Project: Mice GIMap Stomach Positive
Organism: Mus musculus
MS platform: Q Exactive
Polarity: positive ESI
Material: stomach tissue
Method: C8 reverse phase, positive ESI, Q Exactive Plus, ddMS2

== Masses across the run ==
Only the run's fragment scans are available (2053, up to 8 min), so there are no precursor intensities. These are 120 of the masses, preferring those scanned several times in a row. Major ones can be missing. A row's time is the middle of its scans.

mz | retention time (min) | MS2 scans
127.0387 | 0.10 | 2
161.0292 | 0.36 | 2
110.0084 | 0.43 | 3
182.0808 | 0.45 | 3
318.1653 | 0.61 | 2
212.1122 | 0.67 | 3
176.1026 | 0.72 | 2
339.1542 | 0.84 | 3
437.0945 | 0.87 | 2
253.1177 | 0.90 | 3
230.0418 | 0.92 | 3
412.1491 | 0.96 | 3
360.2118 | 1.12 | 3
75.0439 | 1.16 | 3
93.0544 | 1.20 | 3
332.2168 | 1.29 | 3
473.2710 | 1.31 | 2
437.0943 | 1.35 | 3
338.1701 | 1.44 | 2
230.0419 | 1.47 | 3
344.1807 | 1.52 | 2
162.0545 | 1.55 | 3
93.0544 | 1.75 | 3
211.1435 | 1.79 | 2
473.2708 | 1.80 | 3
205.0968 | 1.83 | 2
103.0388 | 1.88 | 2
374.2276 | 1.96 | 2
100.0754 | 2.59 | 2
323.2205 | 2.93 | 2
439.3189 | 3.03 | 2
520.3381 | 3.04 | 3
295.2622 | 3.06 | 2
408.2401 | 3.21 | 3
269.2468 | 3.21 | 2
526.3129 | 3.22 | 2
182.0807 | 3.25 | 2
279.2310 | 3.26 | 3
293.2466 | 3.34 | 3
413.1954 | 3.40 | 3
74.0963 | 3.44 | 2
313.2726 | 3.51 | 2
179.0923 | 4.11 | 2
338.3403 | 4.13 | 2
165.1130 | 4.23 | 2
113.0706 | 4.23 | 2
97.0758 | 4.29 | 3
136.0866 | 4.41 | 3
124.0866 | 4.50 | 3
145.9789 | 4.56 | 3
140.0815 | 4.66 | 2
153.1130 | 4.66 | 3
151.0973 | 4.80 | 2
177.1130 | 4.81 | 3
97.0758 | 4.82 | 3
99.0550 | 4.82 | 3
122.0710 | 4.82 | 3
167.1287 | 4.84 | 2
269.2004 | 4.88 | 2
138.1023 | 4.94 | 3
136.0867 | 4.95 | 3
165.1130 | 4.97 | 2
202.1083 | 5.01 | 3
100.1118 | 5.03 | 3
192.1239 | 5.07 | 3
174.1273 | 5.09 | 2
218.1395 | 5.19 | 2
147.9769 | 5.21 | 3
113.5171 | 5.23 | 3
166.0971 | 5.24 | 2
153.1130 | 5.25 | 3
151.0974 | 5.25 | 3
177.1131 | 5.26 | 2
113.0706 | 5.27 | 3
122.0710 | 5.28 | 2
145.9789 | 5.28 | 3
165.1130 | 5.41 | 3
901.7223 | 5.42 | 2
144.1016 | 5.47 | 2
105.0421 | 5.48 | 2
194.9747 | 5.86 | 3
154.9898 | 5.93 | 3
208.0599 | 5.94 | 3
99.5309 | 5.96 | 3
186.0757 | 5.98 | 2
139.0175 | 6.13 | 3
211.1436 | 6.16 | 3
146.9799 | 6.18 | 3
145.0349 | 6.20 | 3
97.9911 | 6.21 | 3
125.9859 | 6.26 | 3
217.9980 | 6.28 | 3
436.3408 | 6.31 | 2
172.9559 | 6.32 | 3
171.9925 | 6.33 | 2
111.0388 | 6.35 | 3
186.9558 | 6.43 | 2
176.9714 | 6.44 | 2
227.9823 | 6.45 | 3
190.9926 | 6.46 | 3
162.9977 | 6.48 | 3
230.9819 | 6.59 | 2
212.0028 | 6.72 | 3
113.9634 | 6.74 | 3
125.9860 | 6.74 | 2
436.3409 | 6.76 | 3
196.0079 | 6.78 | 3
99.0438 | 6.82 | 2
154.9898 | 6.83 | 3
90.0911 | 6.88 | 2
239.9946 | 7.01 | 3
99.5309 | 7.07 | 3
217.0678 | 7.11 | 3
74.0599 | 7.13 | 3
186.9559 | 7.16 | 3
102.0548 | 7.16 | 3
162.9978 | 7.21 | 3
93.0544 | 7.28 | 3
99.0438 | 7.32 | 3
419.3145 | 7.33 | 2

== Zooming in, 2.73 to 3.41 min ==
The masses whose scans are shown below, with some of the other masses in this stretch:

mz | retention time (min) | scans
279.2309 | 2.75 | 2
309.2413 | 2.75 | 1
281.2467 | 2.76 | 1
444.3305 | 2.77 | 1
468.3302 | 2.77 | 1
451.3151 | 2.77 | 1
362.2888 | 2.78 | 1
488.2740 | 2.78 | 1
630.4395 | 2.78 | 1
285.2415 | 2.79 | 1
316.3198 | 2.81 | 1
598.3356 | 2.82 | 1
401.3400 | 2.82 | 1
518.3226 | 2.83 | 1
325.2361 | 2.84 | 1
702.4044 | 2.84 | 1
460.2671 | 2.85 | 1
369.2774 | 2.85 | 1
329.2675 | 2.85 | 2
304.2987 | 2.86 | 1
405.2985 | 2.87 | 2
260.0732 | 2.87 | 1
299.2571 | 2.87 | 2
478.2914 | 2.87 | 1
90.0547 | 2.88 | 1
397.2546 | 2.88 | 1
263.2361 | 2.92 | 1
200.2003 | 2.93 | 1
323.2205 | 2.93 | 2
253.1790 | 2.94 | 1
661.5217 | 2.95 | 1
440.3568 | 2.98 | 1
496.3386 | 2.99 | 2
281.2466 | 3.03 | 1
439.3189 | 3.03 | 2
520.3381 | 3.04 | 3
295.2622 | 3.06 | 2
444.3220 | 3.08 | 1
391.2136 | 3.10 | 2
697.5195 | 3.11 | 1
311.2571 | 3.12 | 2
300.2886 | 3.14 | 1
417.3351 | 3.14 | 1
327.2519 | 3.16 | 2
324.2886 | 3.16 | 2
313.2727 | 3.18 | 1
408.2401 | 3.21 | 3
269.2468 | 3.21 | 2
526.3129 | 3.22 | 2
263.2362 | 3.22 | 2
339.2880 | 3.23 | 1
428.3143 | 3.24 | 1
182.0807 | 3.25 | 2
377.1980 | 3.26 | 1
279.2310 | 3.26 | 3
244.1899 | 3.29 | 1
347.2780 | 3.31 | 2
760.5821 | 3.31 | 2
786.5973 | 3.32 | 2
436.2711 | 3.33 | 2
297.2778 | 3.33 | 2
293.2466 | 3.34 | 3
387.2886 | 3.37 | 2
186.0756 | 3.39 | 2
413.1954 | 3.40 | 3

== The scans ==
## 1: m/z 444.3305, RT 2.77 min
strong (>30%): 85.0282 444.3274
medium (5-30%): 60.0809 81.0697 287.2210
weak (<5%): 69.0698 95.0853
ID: Fragments are those of a acylcarnitine. Mass fits CAR 17:1;O2, C24H45NO6, as [M+H]+. The places of the oxygens and of any double bond are not determined.

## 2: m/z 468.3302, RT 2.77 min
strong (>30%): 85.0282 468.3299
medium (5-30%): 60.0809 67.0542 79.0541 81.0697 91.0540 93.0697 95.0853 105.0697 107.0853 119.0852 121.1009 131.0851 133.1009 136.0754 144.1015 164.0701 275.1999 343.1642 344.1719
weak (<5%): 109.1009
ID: Fragments: 95.0853 C7H11+, 93.0697 C7H9+, 85.0282 C4H5O2+, 81.0697 C6H9+, 67.0542 C5H7+, 60.0809 C3H10N+. CAR 19:3;O2, C26H45NO6, [M+H]+; acylcarnitine by its class-specific fragments.

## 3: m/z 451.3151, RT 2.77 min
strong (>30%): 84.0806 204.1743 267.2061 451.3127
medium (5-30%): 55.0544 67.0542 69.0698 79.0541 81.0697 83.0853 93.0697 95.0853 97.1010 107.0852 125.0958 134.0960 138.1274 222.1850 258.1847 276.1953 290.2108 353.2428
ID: Tentative formulas, best first: C25H43N2O5+ 0.83. Assuming C25H43N2O5+: fragment formulas: 267.2061 C15H27N2O2+, 204.1743 C14H22N+, 84.0806 C5H10N+, 55.0544 C4H7+.

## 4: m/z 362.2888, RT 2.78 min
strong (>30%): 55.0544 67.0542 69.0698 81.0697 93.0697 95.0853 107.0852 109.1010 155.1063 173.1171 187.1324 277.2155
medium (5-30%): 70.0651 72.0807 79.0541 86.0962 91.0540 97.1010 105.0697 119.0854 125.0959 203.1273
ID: Fragments: 109.1010 C8H13+, 67.0542 C5H7+. The ion is C19H40NO5+. Class: Fatty Acyls.

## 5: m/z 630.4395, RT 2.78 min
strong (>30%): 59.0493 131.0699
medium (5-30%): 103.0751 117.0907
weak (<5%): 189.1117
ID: Ion C30H64NO12+, likely [M+NH4]+ of C30H60O12; structure open.
Structure candidates for C30H60O12 [M+NH4]+, most likely first: CC(O)COC(C)COC(C)COC(C)COC(C)COC(C)COC(C)COC(C)COC(C)COC(C)C(=O)O (in silico) (11%) | CC(O)COC(C)COC(C)COC(C)COC(C)COC(C)COC(C)COC(C)COC(C)COCCC(=O)O (4%) | none of these (85%)

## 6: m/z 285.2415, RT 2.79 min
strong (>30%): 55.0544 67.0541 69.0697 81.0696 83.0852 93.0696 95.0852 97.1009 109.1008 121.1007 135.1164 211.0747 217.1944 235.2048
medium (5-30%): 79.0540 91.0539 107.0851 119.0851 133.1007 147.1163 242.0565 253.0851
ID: Fragment formulas: 95.0852 C7H11+, 81.0696 C6H9+, 69.0697 C5H9+, 67.0541 C5H7+. The ion is C17H33O3+. Class: Fatty Acyls.

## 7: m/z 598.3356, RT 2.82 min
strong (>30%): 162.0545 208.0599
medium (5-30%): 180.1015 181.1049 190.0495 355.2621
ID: Tentative formulas, best first: C34H48NO8+ 0.81. Assuming C34H48NO8+: fragments: 355.2621 C24H35O2+, 208.0599 C10H10NO4+, 162.0545 C9H8NO2+.

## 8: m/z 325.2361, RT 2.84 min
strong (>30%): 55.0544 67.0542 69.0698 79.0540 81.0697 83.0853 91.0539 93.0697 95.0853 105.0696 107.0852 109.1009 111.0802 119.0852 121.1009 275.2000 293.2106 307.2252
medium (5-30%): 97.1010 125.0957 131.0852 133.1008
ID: The ion is C19H33O4+.

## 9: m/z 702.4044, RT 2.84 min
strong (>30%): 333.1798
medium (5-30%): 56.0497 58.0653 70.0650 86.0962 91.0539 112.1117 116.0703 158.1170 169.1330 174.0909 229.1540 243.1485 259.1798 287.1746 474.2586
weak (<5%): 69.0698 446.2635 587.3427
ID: Fragments: 333.1798 C18H25N2O4+, 287.1746 C17H23N2O2+, 86.0962 C5H12N+. Ion C36H56N5O9+, likely [M+H]+ of C36H55N5O9; structure open. Class: Carboxylic acids and derivatives.

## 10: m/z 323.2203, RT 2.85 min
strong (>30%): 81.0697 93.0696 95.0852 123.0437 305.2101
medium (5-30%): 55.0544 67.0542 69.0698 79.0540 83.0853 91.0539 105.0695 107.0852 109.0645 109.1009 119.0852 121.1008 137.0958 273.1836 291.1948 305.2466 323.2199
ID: Fragment formulas: 305.2101 C19H29O3+, 81.0697 C6H9+. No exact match. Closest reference: FA 18:3;O2 ([M+H-H2O]+ 293.2111), shifted by +30.0106 (+CH2O). Ion formula C19H31O4+. The link is tentative.

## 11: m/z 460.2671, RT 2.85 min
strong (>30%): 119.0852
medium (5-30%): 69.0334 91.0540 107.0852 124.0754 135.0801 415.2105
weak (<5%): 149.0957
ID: By mass alone: 135.0801 C9H11O+, 124.0754 C7H10NO+, 119.0852 C9H11+, 107.0852 C8H11+, 69.0334 C4H5O+. Tentative formulas, best first: C26H38NO6+ 0.47. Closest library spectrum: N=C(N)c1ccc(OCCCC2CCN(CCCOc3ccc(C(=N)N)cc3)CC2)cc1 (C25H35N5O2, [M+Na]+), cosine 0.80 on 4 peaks; too weak to name it.

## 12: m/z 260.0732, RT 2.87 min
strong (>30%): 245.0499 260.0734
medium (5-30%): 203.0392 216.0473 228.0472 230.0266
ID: Precursor loses CH4O to 228.0472. Assigned product ions: 230.0266 C12H8NO2S+, 228.0472 C13H10NOS+, 216.0473 C12H10NOS+. Ion C14H14NO2S+, likely [M+H]+ of C14H13NO2S; structure open.

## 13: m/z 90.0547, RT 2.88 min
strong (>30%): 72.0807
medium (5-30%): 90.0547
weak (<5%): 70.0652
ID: The ion is C3H8NO2+. May be an in-source fragment. Much of the strong signal is not assigned to this ion.

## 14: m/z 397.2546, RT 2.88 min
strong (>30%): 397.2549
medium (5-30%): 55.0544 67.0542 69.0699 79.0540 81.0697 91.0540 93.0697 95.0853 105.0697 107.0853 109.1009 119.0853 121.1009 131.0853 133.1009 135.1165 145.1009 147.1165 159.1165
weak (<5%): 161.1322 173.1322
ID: Ion formula probably C20H38NaO6+. Another ion of the same compound would help confirm this.

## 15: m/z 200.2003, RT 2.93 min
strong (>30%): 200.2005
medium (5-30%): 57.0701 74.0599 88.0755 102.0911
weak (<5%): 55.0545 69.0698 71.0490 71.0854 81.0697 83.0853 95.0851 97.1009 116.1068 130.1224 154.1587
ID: [M+H]+ of C12H25NO; probably Dodecanamide, CCCCCCCCCCCC(N)=O or a near isomer. Class: Fatty Acyls.

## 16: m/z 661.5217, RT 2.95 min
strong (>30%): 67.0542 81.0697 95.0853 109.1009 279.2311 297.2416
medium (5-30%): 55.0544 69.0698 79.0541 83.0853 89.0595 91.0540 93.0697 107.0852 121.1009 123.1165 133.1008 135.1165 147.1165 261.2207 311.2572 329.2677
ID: Tentative formulas, best first: C37H73O9+ 0.52. If right, neutral C37H72O9, [M+H]+. Assuming C37H73O9+: peaks explained: 279.2311 C18H31O2+, 95.0853 C7H11+, 81.0697 C6H9+.

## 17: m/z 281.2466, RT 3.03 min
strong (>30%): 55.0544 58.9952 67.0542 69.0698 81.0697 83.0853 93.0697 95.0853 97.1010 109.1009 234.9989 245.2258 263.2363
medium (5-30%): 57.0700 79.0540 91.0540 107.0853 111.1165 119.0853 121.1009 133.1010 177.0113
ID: Precursor loses H2O to 263.2363, 2 H2O to 245.2258. Fragment formulas: 81.0697 C6H9+, 69.0698 C5H9+. The ion is C18H33O2+. Class: Fatty Acyls.

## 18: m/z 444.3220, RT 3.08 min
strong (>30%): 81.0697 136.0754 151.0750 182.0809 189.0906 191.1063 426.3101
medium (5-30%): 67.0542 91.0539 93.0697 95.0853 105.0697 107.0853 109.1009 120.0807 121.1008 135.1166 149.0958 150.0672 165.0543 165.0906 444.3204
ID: Tentative formulas, best first: C26H42N3O3+ 0.65. If right, neutral C26H41N3O3, [M+H]+. Assuming C26H42N3O3+: assigned product ions: 426.3101 C26H40N3O2+, 182.0809 C9H12NO3+, 151.0750 C9H11O2+, 136.0754 C8H10NO+.

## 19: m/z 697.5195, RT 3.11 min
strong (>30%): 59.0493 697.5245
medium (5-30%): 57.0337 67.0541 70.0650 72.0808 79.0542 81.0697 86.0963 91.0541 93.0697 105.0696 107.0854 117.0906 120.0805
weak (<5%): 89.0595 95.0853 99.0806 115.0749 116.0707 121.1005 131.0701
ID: By mass alone: 120.0805 C8H10N+, 81.0697 C6H9+, 67.0541 C5H7+, 59.0493 C3H7O+, 57.0337 C3H5O+. Possible markers: 120.0805 (phenylalanine immonium).

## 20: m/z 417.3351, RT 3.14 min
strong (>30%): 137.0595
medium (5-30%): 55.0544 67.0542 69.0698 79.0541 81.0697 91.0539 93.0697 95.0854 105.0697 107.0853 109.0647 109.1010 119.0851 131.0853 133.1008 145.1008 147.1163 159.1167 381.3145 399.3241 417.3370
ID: Precursor loses H2O to 399.3241, 2 H2O to 381.3145. Peaks explained: 399.3241 C27H43O2+, 381.3145 C27H41O+, 137.0595 C8H9O2+, 109.1010 C8H13+, 95.0854 C7H11+, 81.0697 C6H9+. Tentatively Calcitriol, C=C1C(=CC=C2CCCC3(C)C2CCC3C(C)CCCC(C)(C)O)CC(O)CC1O or a related isomer (C27H44O3, [M+H]+).
Structure candidates for C27H44O3 [M+H]+, most likely first: Calcitriol, C=C1C(=CC=C2CCCC3(C)C2CCC3C(C)CCCC(C)(C)O)CC(O)CC1O (40%) | Secalciferol, C=C1CCC(O)CC1=CC=C1CCCC2(C)C1CCC2C(C)CCC(O)C(C)(C)O (21%) | Tacalcitol, C=C1C(=CC=C2CCCC3(C)C2CCC3C(C)CCC(O)C(C)C)CC(O)CC1O (7%) | 20S,23-dihydroxycholecalciferol, C=C1CCC(O)CC1=CC=C1CCCC2(C)C1CCC2C(C)(O)CC(O)CC(C)C (5%) | C=C1CCC(O)CC1=CC=C1CCCC2(C)C1CCC2C(C)CCCC(C)(O)CO (4%) | none of these (23%)

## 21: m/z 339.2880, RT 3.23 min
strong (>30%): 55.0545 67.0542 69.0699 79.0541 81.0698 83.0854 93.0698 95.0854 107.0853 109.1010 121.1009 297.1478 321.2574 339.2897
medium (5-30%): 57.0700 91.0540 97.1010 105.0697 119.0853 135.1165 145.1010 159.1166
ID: Assigned product ions: 95.0854 C7H11+, 81.0698 C6H9+. The ion is C21H39O3+.

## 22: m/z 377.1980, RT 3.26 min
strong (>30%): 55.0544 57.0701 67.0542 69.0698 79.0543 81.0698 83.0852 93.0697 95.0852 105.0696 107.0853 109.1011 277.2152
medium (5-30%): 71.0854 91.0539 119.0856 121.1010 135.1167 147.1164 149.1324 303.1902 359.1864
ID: By mass alone: 95.0852 C7H11+, 93.0697 C7H9+, 81.0698 C6H9+, 67.0542 C5H7+, 57.0701 C4H9+. Tentative formulas, best first: C20H30N2O3P+ 0.48; C21H30ClN2O2+ 0.47.

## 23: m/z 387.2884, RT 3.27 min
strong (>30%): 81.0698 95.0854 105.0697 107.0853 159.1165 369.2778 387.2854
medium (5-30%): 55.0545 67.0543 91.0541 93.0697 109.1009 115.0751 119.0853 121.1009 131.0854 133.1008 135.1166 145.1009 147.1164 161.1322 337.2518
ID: The precursor loses H2O (water) to 369.2778. C25H38O3, [M+H]+: 9-acetyl-17-hydroxy-10,14-dimethyl-20-oxahexacyclo[11.9.0.0<2,10>.0<4,9>.0<14, 19>.0<19,21>]docosane or an isomer (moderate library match). CC(=O)C12CCCCC1CC1C3CC4OC45CC(O)CCC5(C)C3CCC12C. Belongs to Lipids and lipid-like molecules / Steroids and steroid derivatives.

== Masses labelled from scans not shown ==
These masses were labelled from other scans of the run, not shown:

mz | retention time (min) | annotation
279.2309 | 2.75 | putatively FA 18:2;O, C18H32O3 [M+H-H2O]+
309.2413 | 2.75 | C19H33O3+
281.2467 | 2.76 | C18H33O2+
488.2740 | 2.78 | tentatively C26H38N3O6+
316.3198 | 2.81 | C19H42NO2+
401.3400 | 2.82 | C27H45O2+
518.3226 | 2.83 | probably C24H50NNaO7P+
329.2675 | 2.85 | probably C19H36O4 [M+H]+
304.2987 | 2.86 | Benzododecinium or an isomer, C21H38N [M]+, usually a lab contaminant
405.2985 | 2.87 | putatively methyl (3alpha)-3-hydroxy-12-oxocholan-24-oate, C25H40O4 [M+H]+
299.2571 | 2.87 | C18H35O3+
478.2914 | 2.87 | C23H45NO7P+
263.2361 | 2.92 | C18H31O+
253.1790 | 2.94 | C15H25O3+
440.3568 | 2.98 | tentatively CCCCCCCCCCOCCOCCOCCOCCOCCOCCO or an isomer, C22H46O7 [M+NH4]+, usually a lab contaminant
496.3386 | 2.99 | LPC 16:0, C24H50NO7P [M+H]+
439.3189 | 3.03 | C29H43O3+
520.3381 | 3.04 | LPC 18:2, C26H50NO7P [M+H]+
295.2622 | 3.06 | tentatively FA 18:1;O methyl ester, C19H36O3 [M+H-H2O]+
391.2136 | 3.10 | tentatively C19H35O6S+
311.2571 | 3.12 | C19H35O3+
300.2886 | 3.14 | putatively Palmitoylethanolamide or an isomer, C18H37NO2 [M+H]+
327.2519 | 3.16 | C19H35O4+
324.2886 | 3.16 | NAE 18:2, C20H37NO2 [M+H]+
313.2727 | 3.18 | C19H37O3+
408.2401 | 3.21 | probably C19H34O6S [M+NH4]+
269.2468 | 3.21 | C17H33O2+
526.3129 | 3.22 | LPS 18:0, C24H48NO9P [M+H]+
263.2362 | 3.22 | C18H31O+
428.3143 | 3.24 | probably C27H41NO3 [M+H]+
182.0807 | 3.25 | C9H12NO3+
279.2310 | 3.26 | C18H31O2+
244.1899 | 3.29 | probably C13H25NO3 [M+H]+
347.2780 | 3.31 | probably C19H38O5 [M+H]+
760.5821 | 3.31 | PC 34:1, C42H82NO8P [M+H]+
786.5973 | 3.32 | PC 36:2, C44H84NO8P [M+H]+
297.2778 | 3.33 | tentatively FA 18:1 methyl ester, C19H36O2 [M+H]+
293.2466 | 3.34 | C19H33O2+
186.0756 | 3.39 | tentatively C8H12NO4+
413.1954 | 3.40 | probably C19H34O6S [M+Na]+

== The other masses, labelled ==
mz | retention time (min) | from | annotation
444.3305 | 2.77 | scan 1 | CAR 17:1;O2, C24H45NO6 [M+H]+
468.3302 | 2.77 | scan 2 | CAR 19:3;O2, C26H45NO6 [M+H]+
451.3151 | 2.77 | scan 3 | unknown
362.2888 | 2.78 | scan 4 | C19H40NO5+
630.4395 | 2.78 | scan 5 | probably C30H60O12 [M+NH4]+
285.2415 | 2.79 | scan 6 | C17H33O3+
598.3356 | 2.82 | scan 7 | unknown
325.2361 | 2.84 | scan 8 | C19H33O4+
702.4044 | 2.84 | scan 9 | probably C36H55N5O9 [M+H]+
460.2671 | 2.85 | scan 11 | unknown
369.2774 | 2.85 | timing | probably [M+H-2H2O]+ of the molecule that gives 405.2985 (C25H40O4)
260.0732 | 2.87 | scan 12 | probably C14H13NO2S [M+H]+
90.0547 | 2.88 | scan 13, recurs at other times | probably C3H8NO2+ (the spectrum may be mixed) (perhaps background, or a peak's tail)
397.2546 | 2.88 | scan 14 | tentatively C20H38NaO6+
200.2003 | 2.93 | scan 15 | likely Dodecanamide or an isomer, C12H25NO [M+H]+, usually a lab contaminant
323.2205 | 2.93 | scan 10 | C19H31O4+
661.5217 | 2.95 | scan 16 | unknown
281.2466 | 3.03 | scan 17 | C18H33O2+
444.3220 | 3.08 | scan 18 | unknown
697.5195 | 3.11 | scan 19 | unknown
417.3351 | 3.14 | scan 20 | tentatively Calcitriol or an isomer, C27H44O3 [M+H]+
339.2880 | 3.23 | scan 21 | C21H39O3+
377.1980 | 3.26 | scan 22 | unknown
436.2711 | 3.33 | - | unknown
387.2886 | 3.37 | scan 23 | tentatively 9-acetyl-17-hydroxy-10,14-dimethyl-20-oxahexacyclo[11.9.0.0<2,10>.0<4,9>.0<14, 19>.0<19,21>]docosane or an isomer, C25H38O3 [M+H]+

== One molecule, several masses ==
- At 2.87 min, 2 masses probably come from one molecule, putatively methyl (3alpha)-3-hydroxy-12-oxocholan-24-oate (C25H40O4): 405.2985 [M+H]+ and 369.2774 [M+H-2H2O]+.